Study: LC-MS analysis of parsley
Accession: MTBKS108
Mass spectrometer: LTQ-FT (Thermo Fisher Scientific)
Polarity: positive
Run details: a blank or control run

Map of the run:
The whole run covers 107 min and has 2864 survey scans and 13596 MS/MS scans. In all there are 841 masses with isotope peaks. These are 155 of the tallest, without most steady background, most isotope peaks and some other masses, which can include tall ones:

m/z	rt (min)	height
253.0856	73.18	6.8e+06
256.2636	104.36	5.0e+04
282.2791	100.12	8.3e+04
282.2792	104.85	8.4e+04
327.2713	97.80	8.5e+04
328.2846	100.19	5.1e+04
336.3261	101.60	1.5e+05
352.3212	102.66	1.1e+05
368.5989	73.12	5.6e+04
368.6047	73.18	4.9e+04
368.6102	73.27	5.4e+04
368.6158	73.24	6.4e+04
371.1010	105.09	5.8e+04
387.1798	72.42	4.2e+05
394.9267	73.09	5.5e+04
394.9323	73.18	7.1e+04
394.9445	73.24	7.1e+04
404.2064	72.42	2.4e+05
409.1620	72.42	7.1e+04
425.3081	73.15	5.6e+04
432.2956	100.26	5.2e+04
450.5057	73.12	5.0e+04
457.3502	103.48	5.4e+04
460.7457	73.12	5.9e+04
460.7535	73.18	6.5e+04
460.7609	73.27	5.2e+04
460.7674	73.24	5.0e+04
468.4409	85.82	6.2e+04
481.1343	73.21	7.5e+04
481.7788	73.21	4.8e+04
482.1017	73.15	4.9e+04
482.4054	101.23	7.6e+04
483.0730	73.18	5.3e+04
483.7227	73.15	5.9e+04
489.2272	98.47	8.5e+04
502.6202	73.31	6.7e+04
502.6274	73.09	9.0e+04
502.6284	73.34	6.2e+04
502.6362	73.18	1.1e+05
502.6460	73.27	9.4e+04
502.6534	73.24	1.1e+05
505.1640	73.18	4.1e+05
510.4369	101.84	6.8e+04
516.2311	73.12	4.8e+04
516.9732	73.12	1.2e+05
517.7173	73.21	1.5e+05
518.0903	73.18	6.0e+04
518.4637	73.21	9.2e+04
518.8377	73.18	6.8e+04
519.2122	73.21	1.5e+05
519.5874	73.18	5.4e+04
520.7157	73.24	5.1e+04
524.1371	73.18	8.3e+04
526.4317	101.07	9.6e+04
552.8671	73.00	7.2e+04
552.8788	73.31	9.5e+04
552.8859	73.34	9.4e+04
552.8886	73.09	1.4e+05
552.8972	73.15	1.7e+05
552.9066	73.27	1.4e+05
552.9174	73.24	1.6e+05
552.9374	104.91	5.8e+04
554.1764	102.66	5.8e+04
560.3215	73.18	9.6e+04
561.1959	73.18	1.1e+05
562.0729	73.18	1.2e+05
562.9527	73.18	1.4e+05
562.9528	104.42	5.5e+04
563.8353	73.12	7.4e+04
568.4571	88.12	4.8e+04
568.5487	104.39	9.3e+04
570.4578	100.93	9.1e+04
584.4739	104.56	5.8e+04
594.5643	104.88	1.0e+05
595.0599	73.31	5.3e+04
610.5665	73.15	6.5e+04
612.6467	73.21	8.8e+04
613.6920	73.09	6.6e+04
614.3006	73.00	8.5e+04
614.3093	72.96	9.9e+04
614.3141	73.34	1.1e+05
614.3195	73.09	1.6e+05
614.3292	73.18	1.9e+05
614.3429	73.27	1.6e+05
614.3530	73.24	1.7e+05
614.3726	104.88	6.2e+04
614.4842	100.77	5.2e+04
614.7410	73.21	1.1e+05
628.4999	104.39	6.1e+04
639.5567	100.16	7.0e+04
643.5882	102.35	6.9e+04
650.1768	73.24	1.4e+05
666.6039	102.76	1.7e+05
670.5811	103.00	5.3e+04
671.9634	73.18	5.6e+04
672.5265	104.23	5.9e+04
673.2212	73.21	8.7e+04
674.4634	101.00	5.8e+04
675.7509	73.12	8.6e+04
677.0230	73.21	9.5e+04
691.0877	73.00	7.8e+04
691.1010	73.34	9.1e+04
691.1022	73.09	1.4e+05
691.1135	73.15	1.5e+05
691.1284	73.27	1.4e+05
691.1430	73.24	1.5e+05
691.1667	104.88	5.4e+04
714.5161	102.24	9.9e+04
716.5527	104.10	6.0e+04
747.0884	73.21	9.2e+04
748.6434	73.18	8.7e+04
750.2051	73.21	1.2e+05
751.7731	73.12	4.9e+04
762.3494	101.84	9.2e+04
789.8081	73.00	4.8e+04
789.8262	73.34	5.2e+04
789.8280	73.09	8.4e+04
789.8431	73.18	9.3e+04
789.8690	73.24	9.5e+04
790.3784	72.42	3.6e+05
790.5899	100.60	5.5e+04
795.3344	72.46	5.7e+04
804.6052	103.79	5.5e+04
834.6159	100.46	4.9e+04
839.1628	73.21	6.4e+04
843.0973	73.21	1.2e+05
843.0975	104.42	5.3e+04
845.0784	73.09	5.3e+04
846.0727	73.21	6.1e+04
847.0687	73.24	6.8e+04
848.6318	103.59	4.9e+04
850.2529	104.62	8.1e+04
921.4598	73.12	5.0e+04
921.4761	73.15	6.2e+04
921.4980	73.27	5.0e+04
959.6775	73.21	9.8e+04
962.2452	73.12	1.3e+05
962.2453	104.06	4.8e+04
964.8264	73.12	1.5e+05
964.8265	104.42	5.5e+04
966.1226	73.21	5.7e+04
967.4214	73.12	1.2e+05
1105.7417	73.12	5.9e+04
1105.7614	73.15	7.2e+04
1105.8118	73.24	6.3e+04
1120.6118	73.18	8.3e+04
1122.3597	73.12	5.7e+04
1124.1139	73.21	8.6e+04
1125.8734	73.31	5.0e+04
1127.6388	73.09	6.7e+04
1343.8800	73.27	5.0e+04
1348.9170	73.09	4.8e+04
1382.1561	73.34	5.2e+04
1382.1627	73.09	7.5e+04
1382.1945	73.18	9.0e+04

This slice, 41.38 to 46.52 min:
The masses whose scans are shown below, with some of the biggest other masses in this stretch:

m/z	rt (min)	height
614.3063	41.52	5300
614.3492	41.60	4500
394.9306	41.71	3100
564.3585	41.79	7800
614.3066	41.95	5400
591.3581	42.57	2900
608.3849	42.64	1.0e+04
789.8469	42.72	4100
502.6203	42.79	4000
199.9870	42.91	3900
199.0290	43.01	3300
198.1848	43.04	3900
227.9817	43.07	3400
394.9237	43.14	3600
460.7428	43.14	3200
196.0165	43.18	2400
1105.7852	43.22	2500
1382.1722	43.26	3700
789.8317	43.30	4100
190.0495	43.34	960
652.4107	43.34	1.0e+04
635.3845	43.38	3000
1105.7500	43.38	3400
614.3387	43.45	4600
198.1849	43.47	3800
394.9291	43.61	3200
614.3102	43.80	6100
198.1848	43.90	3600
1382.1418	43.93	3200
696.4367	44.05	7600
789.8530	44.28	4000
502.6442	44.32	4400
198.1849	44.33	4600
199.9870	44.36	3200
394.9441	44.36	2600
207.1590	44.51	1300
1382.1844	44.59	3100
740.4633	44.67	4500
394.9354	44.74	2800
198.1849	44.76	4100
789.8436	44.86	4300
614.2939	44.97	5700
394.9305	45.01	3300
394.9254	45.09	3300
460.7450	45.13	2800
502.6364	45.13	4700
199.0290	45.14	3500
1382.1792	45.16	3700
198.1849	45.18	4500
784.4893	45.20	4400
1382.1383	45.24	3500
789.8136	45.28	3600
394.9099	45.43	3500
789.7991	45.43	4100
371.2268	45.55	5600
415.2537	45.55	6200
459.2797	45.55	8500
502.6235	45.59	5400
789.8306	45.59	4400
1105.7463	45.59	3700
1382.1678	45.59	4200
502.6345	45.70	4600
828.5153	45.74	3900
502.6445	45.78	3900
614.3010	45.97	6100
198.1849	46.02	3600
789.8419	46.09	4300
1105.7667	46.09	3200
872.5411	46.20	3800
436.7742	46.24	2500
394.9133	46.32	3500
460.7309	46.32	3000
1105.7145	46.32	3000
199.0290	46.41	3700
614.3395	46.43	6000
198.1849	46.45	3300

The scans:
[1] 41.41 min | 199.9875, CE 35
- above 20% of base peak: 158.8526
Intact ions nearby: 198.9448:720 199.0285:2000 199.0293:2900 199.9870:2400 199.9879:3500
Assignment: Reads as inorganic or metal-containing ion. This scan alone may not settle the call.

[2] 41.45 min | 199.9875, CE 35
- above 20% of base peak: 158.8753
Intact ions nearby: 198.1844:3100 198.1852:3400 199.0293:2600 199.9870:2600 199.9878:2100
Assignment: Reads as inorganic or metal-containing ion. This scan alone may not settle the call.

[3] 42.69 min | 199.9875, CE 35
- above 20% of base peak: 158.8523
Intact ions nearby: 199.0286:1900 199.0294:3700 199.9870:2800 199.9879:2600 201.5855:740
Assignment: Reads as inorganic or metal-containing ion. This scan alone may not settle the call.

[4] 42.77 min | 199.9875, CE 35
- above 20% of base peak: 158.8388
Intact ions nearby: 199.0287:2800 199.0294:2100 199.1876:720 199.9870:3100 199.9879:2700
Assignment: Reads as inorganic or metal-containing ion. This scan alone may not settle the call. The spectrum may be mixed.

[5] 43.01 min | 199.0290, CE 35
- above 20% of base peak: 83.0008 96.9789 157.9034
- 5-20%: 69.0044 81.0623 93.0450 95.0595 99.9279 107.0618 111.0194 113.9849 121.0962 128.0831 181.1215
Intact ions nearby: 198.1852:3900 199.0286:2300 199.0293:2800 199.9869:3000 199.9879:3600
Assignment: Low-mass fragments fit 111.0194 C4H3N2O2+, 93.0450 C5H5N2+. No confident formula. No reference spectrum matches.

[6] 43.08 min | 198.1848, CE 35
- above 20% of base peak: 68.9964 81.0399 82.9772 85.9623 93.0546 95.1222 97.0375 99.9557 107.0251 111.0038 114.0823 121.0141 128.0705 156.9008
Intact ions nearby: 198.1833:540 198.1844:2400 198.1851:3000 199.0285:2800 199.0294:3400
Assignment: No confident formula. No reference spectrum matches. The spectrum may be mixed.

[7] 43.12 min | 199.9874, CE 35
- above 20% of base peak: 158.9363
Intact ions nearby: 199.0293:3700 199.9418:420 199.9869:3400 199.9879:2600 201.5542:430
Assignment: Reads as inorganic or metal-containing ion.

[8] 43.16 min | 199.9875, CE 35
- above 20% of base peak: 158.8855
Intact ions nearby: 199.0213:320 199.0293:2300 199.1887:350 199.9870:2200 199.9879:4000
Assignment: Reads as inorganic or metal-containing ion. This scan alone may not settle the call.

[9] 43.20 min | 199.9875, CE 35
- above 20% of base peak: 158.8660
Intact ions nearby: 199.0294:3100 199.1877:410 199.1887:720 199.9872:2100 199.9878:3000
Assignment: Reads as inorganic or metal-containing ion. This scan alone may not settle the call. The spectrum may be mixed.

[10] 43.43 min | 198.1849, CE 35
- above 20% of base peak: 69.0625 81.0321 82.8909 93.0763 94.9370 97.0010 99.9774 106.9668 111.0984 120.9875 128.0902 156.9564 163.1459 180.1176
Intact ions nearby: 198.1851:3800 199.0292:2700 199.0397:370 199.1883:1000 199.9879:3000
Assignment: Ion formula probably C12H24NO+. Some main peaks are unassigned, so the spectrum may be mixed.

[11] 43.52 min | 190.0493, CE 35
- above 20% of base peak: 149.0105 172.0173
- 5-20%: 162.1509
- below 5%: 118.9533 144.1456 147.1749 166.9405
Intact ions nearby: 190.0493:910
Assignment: Candidate ion formulas, none certain: C10H8NO3+, score 0.72. Top candidate: [M+H]+ of C10H7NO3. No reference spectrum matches.

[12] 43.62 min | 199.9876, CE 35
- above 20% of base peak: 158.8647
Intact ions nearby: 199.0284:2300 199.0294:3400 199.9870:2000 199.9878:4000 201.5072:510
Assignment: Reads as inorganic or metal-containing ion. This scan alone may not settle the call.

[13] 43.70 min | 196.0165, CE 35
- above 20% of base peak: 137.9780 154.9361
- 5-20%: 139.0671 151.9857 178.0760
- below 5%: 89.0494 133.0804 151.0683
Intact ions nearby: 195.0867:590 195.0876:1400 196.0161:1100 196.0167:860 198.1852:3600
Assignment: Reads as inorganic or metal-containing ion.

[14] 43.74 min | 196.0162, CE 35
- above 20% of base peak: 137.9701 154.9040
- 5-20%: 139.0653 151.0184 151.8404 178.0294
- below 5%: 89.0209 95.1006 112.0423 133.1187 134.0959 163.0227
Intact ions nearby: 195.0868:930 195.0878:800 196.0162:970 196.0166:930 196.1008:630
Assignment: Reads as inorganic or metal-containing ion. The spectrum may be mixed.

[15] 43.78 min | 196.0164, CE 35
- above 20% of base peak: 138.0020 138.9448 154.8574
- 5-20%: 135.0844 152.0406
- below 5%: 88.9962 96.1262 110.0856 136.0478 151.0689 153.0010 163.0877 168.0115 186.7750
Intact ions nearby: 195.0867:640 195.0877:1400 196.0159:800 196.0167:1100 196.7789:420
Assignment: Reads as inorganic or metal-containing ion. This scan alone may not settle the call. The spectrum may be mixed.

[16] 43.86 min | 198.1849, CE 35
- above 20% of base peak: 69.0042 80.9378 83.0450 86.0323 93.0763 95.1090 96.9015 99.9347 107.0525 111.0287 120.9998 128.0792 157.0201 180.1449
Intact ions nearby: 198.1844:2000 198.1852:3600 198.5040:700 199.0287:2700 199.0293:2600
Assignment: Ion formula probably C12H24NO+. Some main peaks are unassigned, so the spectrum may be mixed. The spectrum may be mixed.

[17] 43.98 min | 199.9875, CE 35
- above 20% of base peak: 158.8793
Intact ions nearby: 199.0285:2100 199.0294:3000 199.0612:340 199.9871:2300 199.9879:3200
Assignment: Reads as inorganic or metal-containing ion. This scan alone may not settle the call.

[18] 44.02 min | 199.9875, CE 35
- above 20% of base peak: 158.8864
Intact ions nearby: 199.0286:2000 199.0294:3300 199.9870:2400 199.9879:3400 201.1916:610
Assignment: Reads as inorganic or metal-containing ion. This scan alone may not settle the call.

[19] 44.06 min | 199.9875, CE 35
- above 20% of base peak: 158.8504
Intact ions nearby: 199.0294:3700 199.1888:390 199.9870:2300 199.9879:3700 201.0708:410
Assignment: Reads as inorganic or metal-containing ion. This scan alone may not settle the call.

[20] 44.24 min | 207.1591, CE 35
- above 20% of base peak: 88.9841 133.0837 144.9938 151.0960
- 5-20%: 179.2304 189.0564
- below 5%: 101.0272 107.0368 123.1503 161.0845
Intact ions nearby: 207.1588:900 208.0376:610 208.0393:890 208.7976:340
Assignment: C10H23O4+; most likely C10H22O4 as [M+H]+. No structure assigned. Some main peaks are unassigned, so the spectrum may be mixed.

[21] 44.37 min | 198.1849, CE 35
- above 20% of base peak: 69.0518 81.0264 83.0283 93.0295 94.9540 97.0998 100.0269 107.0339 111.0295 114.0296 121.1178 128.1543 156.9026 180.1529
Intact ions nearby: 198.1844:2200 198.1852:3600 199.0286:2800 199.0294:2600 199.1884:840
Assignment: Ion formula probably C12H24NO+. Some main peaks are unassigned, so the spectrum may be mixed. The spectrum may be mixed.

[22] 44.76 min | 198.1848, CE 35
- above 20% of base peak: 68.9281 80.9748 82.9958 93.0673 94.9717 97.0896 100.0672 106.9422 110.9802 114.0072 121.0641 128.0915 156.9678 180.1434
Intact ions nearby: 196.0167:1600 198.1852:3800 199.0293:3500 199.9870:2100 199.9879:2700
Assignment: Ion formula probably C12H24NO+. Some main peaks are unassigned, so the spectrum may be mixed.

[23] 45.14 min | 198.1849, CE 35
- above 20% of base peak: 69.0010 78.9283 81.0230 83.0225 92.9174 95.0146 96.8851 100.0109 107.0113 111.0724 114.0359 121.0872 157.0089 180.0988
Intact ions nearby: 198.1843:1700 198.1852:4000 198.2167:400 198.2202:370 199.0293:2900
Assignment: Ion formula probably C12H24NO+. Some main peaks are unassigned, so the spectrum may be mixed.

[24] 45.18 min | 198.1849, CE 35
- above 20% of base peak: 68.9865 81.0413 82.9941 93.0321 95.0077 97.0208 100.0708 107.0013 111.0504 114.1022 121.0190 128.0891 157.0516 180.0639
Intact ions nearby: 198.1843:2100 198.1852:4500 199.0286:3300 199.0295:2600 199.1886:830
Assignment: Ion formula probably C12H24NO+. Some main peaks are unassigned, so the spectrum may be mixed.

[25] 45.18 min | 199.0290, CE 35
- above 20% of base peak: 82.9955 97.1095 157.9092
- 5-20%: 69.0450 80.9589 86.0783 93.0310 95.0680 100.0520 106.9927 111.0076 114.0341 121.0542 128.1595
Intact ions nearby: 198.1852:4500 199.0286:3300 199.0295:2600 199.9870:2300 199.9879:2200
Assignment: Low-mass fragments fit 69.0450 C3H5N2+. No confident formula. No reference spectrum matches. The spectrum may be mixed.

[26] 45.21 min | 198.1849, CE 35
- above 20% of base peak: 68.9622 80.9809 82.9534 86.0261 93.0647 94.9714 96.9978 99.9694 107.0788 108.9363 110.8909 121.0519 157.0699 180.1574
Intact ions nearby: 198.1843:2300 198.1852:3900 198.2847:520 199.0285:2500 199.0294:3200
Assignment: Ion formula probably C12H24NO+. Some main peaks are unassigned, so the spectrum may be mixed.

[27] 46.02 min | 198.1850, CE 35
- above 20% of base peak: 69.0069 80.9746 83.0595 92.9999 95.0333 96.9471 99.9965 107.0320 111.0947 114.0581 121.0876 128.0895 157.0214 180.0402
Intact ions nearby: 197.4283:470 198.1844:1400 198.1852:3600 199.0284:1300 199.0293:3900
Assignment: Ion formula probably C12H24NO+. Some main peaks are unassigned, so the spectrum may be mixed.

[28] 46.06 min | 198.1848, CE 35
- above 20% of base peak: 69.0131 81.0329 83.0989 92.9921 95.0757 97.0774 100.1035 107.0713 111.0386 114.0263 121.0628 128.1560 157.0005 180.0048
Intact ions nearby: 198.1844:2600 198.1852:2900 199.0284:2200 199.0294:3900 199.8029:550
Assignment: Ion formula probably C12H24NO+. Some main peaks are unassigned, so the spectrum may be mixed. The spectrum may be mixed.

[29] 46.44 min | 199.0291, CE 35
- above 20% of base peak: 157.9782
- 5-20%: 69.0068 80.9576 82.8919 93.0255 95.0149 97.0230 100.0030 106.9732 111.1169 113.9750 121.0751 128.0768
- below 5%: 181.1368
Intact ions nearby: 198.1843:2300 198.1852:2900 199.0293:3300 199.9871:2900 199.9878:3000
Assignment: No confident formula. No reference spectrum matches.

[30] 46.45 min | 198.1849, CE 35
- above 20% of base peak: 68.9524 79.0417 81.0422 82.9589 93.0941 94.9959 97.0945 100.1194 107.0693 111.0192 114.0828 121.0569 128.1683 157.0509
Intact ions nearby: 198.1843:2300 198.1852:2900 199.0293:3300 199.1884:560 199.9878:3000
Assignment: Ion formula probably C12H24NO+. Some main peaks are unassigned, so the spectrum may be mixed.

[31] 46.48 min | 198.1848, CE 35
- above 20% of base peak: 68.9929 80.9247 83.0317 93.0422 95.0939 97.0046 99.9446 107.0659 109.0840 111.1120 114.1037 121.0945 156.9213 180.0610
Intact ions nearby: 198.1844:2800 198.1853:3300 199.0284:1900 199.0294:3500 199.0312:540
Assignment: No confident formula. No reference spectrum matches.

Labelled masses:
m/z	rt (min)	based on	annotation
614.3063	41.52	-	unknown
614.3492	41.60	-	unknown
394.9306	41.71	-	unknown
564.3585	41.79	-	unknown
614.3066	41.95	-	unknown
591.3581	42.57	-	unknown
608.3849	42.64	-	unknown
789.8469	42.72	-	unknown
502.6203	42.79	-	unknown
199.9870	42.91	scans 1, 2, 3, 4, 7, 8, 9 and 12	probably an inorganic or metal-containing ion
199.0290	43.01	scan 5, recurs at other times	unknown (perhaps background, or a peak's tail)
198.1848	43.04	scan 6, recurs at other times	unknown (perhaps background, or a peak's tail)
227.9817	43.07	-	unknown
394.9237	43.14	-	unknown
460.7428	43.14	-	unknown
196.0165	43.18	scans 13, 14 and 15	probably an inorganic or metal-containing ion
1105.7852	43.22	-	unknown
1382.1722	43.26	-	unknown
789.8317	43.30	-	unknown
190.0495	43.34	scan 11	unknown
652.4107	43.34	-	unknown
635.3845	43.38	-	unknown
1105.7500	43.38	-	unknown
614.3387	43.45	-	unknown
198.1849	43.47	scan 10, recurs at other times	tentatively C12H24NO+ (the spectrum may be mixed) (perhaps background, or a peak's tail)
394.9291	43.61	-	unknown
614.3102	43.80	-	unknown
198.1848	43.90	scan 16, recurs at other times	tentatively C12H24NO+ (the spectrum may be mixed) (perhaps background, or a peak's tail)
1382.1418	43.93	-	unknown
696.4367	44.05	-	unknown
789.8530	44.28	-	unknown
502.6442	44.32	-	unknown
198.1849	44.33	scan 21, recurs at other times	tentatively C12H24NO+ (the spectrum may be mixed) (perhaps background, or a peak's tail)
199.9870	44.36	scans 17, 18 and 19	probably an inorganic or metal-containing ion
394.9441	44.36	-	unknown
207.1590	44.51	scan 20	probably C10H22O4 [M+H]+ (the spectrum may be mixed)
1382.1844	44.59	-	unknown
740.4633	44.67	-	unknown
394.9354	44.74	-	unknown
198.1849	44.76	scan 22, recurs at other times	tentatively C12H24NO+ (the spectrum may be mixed) (perhaps background, or a peak's tail)
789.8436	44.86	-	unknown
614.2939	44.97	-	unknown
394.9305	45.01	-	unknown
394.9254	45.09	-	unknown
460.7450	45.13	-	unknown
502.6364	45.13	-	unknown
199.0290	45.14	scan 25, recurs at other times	unknown (perhaps background, or a peak's tail)
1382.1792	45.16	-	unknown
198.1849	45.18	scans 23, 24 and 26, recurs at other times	tentatively C12H24NO+ (the spectrum may be mixed) (perhaps background, or a peak's tail)
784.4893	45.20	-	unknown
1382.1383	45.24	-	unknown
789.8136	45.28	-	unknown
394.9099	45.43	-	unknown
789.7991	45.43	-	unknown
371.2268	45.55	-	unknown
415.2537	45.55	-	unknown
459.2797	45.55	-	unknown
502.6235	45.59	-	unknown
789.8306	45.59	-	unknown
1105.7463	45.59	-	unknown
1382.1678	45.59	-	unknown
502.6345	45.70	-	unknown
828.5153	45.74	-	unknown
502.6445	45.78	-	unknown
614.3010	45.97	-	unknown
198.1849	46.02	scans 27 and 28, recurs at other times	tentatively C12H24NO+ (the spectrum may be mixed) (perhaps background, or a peak's tail)
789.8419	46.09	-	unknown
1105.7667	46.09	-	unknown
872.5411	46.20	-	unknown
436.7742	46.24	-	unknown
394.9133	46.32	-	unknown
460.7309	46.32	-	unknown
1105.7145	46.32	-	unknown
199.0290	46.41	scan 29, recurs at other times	unknown (perhaps background, or a peak's tail)
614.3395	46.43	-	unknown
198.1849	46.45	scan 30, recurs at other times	tentatively C12H24NO+ (the spectrum may be mixed) (perhaps background, or a peak's tail)